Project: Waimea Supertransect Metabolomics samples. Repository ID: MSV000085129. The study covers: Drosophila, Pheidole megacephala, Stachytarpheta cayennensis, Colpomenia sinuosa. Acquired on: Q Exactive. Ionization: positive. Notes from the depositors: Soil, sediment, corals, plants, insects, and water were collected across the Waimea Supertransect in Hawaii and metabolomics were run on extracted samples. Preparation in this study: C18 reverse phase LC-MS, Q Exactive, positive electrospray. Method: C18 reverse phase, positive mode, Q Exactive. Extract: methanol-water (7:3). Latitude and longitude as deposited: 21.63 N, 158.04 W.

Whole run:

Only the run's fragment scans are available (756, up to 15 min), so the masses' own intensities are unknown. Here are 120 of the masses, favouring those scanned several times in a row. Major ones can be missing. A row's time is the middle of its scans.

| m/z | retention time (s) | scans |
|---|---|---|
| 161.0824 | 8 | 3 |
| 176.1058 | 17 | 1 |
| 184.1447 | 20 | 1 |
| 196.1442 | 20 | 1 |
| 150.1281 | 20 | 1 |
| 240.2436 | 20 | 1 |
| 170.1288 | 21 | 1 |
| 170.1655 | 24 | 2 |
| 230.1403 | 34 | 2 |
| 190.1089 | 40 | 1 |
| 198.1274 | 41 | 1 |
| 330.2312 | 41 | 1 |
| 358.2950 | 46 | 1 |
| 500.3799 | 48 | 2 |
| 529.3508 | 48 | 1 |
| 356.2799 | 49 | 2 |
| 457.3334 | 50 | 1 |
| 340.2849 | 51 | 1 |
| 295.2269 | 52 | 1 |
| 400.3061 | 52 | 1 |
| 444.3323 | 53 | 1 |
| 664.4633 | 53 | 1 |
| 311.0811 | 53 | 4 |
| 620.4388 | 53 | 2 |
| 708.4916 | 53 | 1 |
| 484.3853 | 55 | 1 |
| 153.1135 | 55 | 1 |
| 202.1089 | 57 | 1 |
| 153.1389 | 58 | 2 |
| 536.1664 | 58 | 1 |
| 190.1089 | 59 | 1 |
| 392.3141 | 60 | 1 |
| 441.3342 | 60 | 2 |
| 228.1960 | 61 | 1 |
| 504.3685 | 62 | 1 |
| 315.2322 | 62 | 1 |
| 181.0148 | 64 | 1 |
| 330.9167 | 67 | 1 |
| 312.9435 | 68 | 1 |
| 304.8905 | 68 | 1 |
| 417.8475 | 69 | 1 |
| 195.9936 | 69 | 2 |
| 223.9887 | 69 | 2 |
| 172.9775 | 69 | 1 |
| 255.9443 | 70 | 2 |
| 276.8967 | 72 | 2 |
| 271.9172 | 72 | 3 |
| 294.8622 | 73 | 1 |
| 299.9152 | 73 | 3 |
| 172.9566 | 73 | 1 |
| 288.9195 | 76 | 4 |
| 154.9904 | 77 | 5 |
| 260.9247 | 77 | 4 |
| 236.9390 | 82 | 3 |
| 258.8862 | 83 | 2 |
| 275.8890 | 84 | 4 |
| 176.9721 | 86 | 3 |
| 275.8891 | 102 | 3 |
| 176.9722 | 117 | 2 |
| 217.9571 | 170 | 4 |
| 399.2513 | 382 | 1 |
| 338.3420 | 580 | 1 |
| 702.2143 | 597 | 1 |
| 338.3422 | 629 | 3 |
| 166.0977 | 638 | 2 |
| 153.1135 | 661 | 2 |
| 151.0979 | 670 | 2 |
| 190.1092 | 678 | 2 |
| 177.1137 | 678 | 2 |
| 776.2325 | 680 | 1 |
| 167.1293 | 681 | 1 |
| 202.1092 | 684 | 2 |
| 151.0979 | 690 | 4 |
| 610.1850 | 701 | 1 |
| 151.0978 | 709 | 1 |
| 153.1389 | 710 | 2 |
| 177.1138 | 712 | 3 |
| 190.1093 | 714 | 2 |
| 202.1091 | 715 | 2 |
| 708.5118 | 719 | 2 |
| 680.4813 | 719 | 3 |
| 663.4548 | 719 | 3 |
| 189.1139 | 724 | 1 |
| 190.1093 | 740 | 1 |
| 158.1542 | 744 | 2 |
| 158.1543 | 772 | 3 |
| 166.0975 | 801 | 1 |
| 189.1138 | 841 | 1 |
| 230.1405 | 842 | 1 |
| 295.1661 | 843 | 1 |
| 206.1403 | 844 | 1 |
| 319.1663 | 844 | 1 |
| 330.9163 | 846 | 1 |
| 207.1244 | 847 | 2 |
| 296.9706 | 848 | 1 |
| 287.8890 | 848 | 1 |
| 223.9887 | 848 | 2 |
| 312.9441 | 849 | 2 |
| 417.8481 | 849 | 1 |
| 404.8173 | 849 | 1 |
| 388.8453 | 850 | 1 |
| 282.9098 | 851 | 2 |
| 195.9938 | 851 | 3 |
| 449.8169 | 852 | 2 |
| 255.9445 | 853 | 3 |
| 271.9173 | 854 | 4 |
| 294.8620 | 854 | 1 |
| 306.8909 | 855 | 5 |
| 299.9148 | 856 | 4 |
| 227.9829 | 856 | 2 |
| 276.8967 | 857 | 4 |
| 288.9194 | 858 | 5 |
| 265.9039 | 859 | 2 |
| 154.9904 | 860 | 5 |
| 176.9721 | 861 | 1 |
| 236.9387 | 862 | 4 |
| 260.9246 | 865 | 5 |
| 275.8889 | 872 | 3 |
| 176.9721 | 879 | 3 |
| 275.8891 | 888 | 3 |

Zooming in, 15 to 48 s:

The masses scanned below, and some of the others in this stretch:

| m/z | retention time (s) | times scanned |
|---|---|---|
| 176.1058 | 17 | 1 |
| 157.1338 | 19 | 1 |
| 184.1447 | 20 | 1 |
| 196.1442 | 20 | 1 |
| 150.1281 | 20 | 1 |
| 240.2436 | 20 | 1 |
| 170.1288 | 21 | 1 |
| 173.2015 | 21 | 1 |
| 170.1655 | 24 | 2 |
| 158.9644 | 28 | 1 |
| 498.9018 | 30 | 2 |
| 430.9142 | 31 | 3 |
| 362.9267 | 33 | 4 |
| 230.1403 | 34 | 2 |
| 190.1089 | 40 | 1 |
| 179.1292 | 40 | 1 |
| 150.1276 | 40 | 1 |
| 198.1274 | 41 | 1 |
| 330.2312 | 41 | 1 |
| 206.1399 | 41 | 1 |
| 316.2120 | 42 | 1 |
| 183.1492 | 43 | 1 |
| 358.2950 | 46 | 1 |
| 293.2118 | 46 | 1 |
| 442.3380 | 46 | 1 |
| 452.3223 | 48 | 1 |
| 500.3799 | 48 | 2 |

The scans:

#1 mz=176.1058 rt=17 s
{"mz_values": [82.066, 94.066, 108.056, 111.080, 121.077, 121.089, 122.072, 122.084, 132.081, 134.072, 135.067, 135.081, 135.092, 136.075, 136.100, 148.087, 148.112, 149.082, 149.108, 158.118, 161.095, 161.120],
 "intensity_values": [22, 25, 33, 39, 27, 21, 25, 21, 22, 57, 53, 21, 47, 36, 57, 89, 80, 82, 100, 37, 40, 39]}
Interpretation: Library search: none. No confident formula. Mass differences fit CO to 148.112.

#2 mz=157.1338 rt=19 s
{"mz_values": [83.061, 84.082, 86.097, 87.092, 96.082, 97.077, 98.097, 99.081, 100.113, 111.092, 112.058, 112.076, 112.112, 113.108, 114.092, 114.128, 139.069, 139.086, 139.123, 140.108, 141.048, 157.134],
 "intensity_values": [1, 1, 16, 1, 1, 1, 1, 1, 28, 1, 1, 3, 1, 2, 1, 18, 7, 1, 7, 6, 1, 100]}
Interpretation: C8H17N2O+; most likely C8H16N2O as [M+H]+. No structure assigned. (p = 0.73).
Peak formulas, by exact mass:
  84.082 C5H10N+ (loss of C3H7NO)
  86.097 C5H12N+ (loss of C3H5NO)
  97.077 C5H9N2+ (loss of C3H8O)
  100.113 C6H14N+ (loss of C2H3NO)
  112.076 C6H10NO+ (loss of C2H7N)
  113.108 C6H13N2+ (loss of C2H4O)
  114.128 C7H16N+ (loss of HNCO)
  139.123 C8H15N2+ (loss of H2O)
  140.108 C8H14NO+ (loss of NH3)
  157.134 C8H17N2O+ (precursor)

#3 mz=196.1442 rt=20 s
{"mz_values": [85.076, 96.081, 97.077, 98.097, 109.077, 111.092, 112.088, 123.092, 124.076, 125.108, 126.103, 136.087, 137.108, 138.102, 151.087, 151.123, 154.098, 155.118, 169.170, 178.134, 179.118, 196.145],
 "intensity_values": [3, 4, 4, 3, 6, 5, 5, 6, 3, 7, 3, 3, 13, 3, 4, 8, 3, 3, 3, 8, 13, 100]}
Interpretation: Tentative composition C10H18N3O+. This ion alone may not settle the call. (p = 0.60).
Peak formulas, by exact mass:
  85.076 C4H9N2+ (loss of C6H9NO)
  96.081 C6H10N+ (loss of C4H8N2O)
  97.077 C5H9N2+ (loss of C5H9NO)
  98.097 C6H12N+ (loss of C4H6N2O)
  109.077 C6H9N2+ (loss of C4H9NO)
  111.092 C6H11N2+ (loss of C4H7NO)
  112.088 C5H10N3+ (loss of C5H8O)
  123.092 C7H11N2+ (loss of C3H7NO)
  124.076 C7H10NO+ (loss of C3H8N2)
  125.108 C7H13N2+ (loss of C3H5NO)
  126.103 C6H12N3+ (loss of C4H6O)
  136.087 C7H10N3+ (loss of C3H8O)
  137.108 C8H13N2+ (loss of C2H5NO)
  138.102 C7H12N3+ (loss of C3H6O)
  151.087 C8H11N2O+ (loss of C2H7N)
  151.123 C9H15N2+ (loss of CH3NO)
  154.098 C7H12N3O+ (loss of C3H6)
  155.118 C8H15N2O+ (loss of C2H3N)
  178.134 C10H16N3+ (loss of H2O)
  179.118 C10H15N2O+ (loss of NH3)
  196.145 C10H18N3O+ (precursor)

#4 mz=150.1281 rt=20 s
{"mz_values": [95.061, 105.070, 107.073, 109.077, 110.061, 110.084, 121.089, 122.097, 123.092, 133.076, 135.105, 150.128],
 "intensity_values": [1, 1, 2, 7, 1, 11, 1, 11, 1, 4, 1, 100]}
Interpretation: Ion formula C10H16N+; adduct and structure open.

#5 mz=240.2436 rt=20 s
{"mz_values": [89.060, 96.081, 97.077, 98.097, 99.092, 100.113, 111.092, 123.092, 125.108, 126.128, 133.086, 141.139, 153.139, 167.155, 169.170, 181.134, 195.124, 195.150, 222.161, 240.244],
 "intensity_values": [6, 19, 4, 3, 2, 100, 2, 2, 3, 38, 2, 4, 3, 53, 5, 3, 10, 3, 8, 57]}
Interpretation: C14H30N3+; most likely C14H29N3 as [M+H]+. No structure assigned. (p = 0.75).
Peak formulas, by exact mass:
  96.081 C6H10N+ (loss of C8H20N2)
  97.077 C5H9N2+ (loss of C9H21N)
  100.113 C6H14N+ (loss of C8H16N2)
  126.128 C8H16N+ (loss of C6H14N2)
  167.155 C10H19N2+ (loss of C4H11N)
  169.170 C10H21N2+ (loss of C4H9N)
  240.244 C14H30N3+ (precursor)

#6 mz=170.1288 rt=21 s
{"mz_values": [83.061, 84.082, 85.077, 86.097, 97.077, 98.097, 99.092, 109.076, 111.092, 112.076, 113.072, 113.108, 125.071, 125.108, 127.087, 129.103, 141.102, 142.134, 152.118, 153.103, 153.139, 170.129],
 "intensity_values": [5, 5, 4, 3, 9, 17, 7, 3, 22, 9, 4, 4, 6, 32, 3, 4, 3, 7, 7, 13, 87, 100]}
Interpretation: C8H16N3O+; most likely C8H15N3O as [M+H]+. No structure assigned. (p = 0.78).
Peak formulas, by exact mass:
  83.061 C4H7N2+ (loss of C4H9NO)
  84.082 C5H10N+ (loss of C3H6N2O)
  85.077 C4H9N2+ (loss of C4H7NO)
  97.077 C5H9N2+ (loss of C3H7NO)
  98.097 C6H12N+ (loss of C2H4N2O)
  99.092 C5H11N2+ (loss of C3H5NO)
  111.092 C6H11N2+ (loss of C2H5NO)
  112.076 C6H10NO+ (loss of C2H6N2)
  113.072 C5H9N2O+ (loss of C3H7N)
  113.108 C6H13N2+ (loss of C2H3NO)
  125.071 C6H9N2O+ (loss of C2H7N)
  125.108 C7H13N2+ (loss of CH3NO)
  129.103 C6H13N2O+ (loss of C2H3N)
  142.134 C7H16N3+ (loss of CO)
  152.118 C8H14N3+ (loss of H2O)
  153.103 C8H13N2O+ (loss of NH3)
  170.129 C8H16N3O+ (precursor)

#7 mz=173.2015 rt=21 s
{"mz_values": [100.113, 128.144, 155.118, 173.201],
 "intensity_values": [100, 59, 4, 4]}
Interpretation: C10H25N2+; most likely C10H24N2 as [M+H]+. No structure assigned. (p = 0.94).
Structure candidates for C10H24N2 [M+H]+, most likely first:
  1-N,1-N,3-N-triethylbutane-1,3-diamine, CCNC(C)CCN(CC)CC 0.13
  none of these 0.87
Peak formulas, by exact mass:
  100.113 C6H14N+ (loss of C4H11N)
  128.144 C8H18N+ (loss of C2H7N)
  173.201 C10H25N2+ (precursor)

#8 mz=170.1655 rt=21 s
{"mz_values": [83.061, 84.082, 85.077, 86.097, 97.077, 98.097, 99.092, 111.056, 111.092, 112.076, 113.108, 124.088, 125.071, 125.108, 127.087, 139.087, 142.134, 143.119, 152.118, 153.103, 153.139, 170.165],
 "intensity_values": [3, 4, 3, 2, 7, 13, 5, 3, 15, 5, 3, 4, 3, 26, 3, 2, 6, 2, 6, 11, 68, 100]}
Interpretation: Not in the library, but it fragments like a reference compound (CC=CC(=O)NCCCCCN) offset by -0.9840 = +HN -O. So [M+H]+ of C9H19N3. Most simply O replaced by NH (such as acid to amide), position undetermined. The scaffold is a hypothesis.
Peak formulas, by exact mass:
  83.061 C4H7N2+ (loss of C5H13N)
  84.082 C5H10N+ (loss of C4H10N2)
  85.077 C4H9N2+ (loss of C5H11N)
  86.097 C5H12N+ (loss of C4H8N2)
  97.077 C5H9N2+ (loss of C4H11N)
  98.097 C6H12N+ (loss of C3H8N2)
  99.092 C5H11N2+ (loss of C4H9N)
  111.092 C6H11N2+ (loss of C3H9N)
  113.108 C6H13N2+ (loss of C3H7N)
  125.108 C7H13N2+ (loss of C2H7N)
  142.134 C7H16N3+ (loss of C2H4)
  153.139 C9H17N2+ (loss of NH3)
  170.165 C9H20N3+ (precursor)

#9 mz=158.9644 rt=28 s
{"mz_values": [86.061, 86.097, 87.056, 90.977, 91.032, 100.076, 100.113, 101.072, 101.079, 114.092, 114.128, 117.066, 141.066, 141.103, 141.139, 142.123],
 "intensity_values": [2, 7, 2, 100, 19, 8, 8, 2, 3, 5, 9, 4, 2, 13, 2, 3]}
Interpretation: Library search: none. No confident formula.

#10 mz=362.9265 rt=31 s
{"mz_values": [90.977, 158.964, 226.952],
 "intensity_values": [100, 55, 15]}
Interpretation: Reads as salt cluster ion. (p = 0.94)

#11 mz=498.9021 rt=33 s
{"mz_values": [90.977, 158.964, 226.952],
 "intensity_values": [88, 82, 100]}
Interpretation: Reads as salt cluster ion. (p = 0.96)

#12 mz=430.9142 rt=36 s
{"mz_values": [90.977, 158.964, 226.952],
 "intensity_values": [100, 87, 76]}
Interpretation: Reads as salt cluster ion. (p = 0.84)

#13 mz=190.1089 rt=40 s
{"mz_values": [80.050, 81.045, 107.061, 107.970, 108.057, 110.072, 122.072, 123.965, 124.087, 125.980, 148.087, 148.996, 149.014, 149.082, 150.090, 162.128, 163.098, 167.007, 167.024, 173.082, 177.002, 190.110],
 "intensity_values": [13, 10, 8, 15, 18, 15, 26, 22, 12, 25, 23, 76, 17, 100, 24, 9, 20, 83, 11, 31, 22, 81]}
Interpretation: Ion formula C9H12N5+; adduct and structure open. A better scan would help confirm this.

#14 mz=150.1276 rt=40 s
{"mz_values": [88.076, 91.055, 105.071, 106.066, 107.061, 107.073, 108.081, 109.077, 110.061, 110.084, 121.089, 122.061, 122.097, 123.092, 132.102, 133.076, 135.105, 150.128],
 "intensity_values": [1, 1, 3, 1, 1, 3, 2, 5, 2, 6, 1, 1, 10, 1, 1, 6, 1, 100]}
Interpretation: Ion formula C10H16N+; adduct and structure open. (p = 0.98).
Peak formulas, by exact mass:
  91.055 C7H7+ (loss of C3H9N)
  105.071 C8H9+ (loss of C2H7N)
  106.066 C7H8N+ (loss of C3H8)
  107.073 C7H9N+•
  108.081 C7H10N+ (loss of C3H6)
  122.097 C8H12N+ (loss of C2H4)
  135.105 C9H13N+•
  150.128 C10H16N+ (precursor)

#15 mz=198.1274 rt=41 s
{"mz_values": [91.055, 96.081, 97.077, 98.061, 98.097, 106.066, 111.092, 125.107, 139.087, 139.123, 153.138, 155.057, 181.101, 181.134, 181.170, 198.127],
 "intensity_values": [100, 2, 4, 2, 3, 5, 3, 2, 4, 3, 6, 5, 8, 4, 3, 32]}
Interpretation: Ion formula C14H16N+; adduct and structure open. A better scan would help confirm this. (p = 0.97).
Peak formulas, by exact mass:
  91.055 C7H7+ (loss of C7H9N)
  106.066 C7H8N+ (loss of C7H8)
  198.127 C14H16N+ (precursor)

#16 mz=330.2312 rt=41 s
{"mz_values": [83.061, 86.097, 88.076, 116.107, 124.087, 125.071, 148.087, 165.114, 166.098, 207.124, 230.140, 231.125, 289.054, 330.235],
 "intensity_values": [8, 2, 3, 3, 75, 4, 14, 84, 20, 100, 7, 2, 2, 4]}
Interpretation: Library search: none. No confident formula.

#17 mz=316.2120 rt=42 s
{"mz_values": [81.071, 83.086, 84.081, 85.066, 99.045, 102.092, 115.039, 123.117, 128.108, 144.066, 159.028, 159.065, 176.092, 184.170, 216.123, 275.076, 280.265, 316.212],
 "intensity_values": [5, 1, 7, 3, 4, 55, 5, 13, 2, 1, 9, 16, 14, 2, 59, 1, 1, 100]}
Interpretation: [M+H]+ of C16H29NO5; best candidate, uncertain: COC(=O)CCC(=O)OCCN1C(C)(C)CC(O)CC1(C)C. (p = 0.61). Class: Fatty Acyls.
Structure candidates for C16H29NO5 [M+H]+, most likely first:
  COC(=O)CCC(=O)OCCN1C(C)(C)CC(O)CC1(C)C 0.61
  C=C(CC(=O)OC)OOCCN1C(C)(C)CC(O)CC1(C)C 0.07
  COC(=O)CCC(=O)OCCN1C(C)(C)CCC(O)C1(C)C 0.05
  none of these 0.27
Peak formulas, by exact mass:
  81.071 C6H9+
  84.081 C5H10N+
  85.066 C5H9O+
  99.045 C5H7O2+
  102.092 C5H12NO+
  115.039 C5H7O3+
  123.117 C9H15+ (loss of C7H15NO5)
  159.065 C7H11O4+ (loss of C9H19NO)
  176.092 C7H14NO4+ (loss of C9H16O)
  216.123 C10H18NO4+ (loss of C6H12O)
  316.212 C16H30NO5+ (precursor)

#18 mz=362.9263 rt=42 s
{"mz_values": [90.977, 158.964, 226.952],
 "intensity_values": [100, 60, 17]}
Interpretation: Reads as salt cluster ion. (p = 0.94)

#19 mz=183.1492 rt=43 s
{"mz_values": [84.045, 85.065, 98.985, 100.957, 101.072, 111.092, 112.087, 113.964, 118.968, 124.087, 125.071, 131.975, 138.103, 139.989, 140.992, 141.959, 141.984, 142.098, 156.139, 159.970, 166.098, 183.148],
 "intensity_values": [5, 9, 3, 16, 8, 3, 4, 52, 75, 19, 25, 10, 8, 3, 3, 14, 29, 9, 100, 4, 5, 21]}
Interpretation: Tentative composition C10H19N2O+.

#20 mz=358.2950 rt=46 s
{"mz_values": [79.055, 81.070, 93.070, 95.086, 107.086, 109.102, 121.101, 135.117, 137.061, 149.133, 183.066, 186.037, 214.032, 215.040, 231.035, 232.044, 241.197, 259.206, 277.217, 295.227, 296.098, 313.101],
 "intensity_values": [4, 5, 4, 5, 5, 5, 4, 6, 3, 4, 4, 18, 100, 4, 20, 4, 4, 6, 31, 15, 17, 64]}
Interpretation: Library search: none. No confident formula.

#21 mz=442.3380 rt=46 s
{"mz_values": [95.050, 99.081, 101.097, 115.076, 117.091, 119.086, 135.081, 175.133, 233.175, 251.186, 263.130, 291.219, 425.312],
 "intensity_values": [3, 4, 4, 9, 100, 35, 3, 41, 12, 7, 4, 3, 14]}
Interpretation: [M+NH4]+ of C21H44O8; probably PPG (7), CC(O)COC(C)COC(C)COC(C)COC(C)COC(C)COC(C)CO or a near isomer. (p = 0.85). Class: Organooxygen compounds.
Structure candidates for C21H44O8 [M+NH4]+, most likely first:
  PPG (7), CC(O)COC(C)COC(C)COC(C)COC(C)COC(C)COC(C)CO 0.37
  CC(O)COCC(C)OCC(C)OCC(C)OCC(C)OCC(C)OCC(C)O 0.04
  none of these 0.59
Peak formulas, by exact mass:
  99.081 C6H11O+
  101.097 C6H13O+
  115.076 C6H11O2+
  117.091 C6H13O2+
  119.086 C9H11+
  175.133 C9H19O3+
  233.175 C12H25O4+
  251.186 C12H27O5+ (loss of C9H21NO3)
  425.312 C21H45O8+ (loss of NH3)

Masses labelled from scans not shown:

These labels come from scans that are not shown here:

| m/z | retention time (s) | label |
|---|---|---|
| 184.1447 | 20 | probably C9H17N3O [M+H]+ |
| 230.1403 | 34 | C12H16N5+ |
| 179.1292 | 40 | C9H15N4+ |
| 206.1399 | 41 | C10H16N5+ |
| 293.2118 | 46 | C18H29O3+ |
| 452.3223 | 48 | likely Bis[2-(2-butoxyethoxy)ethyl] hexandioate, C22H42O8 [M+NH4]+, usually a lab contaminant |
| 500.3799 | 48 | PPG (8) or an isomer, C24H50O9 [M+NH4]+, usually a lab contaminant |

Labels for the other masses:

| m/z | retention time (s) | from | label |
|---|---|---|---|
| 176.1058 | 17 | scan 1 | unknown |
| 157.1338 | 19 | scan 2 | probably C8H16N2O [M+H]+ |
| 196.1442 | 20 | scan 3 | tentatively C10H18N3O+ |
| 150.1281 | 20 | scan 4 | probably C10H16N+ |
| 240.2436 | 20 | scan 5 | probably C14H29N3 [M+H]+ |
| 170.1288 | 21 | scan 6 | probably C8H15N3O [M+H]+ |
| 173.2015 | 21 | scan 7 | probably C10H24N2 [M+H]+ |
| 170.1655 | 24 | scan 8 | probably C9H19N3 [M+H]+ |
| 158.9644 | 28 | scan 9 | unknown |
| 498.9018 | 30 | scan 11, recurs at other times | probably a salt cluster ion (perhaps background, or a peak's tail) |
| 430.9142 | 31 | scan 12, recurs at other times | probably a salt cluster ion (perhaps background, or a peak's tail) |
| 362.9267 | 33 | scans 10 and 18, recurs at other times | probably a salt cluster ion (perhaps background, or a peak's tail) |
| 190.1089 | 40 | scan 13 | probably C9H12N5+ |
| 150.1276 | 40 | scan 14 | C10H16N+ |
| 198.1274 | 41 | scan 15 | probably C14H16N+ |
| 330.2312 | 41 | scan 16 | unknown |
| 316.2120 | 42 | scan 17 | tentatively COC(=O)CCC(=O)OCCN1C(C)(C)CC(O)CC1(C)C, C16H29NO5 [M+H]+, usually a lab contaminant |
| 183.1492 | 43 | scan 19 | tentatively C10H19N2O+ |
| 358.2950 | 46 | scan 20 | unknown |
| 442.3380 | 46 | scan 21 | likely PPG (7) or an isomer, C21H44O8 [M+NH4]+, usually a lab contaminant |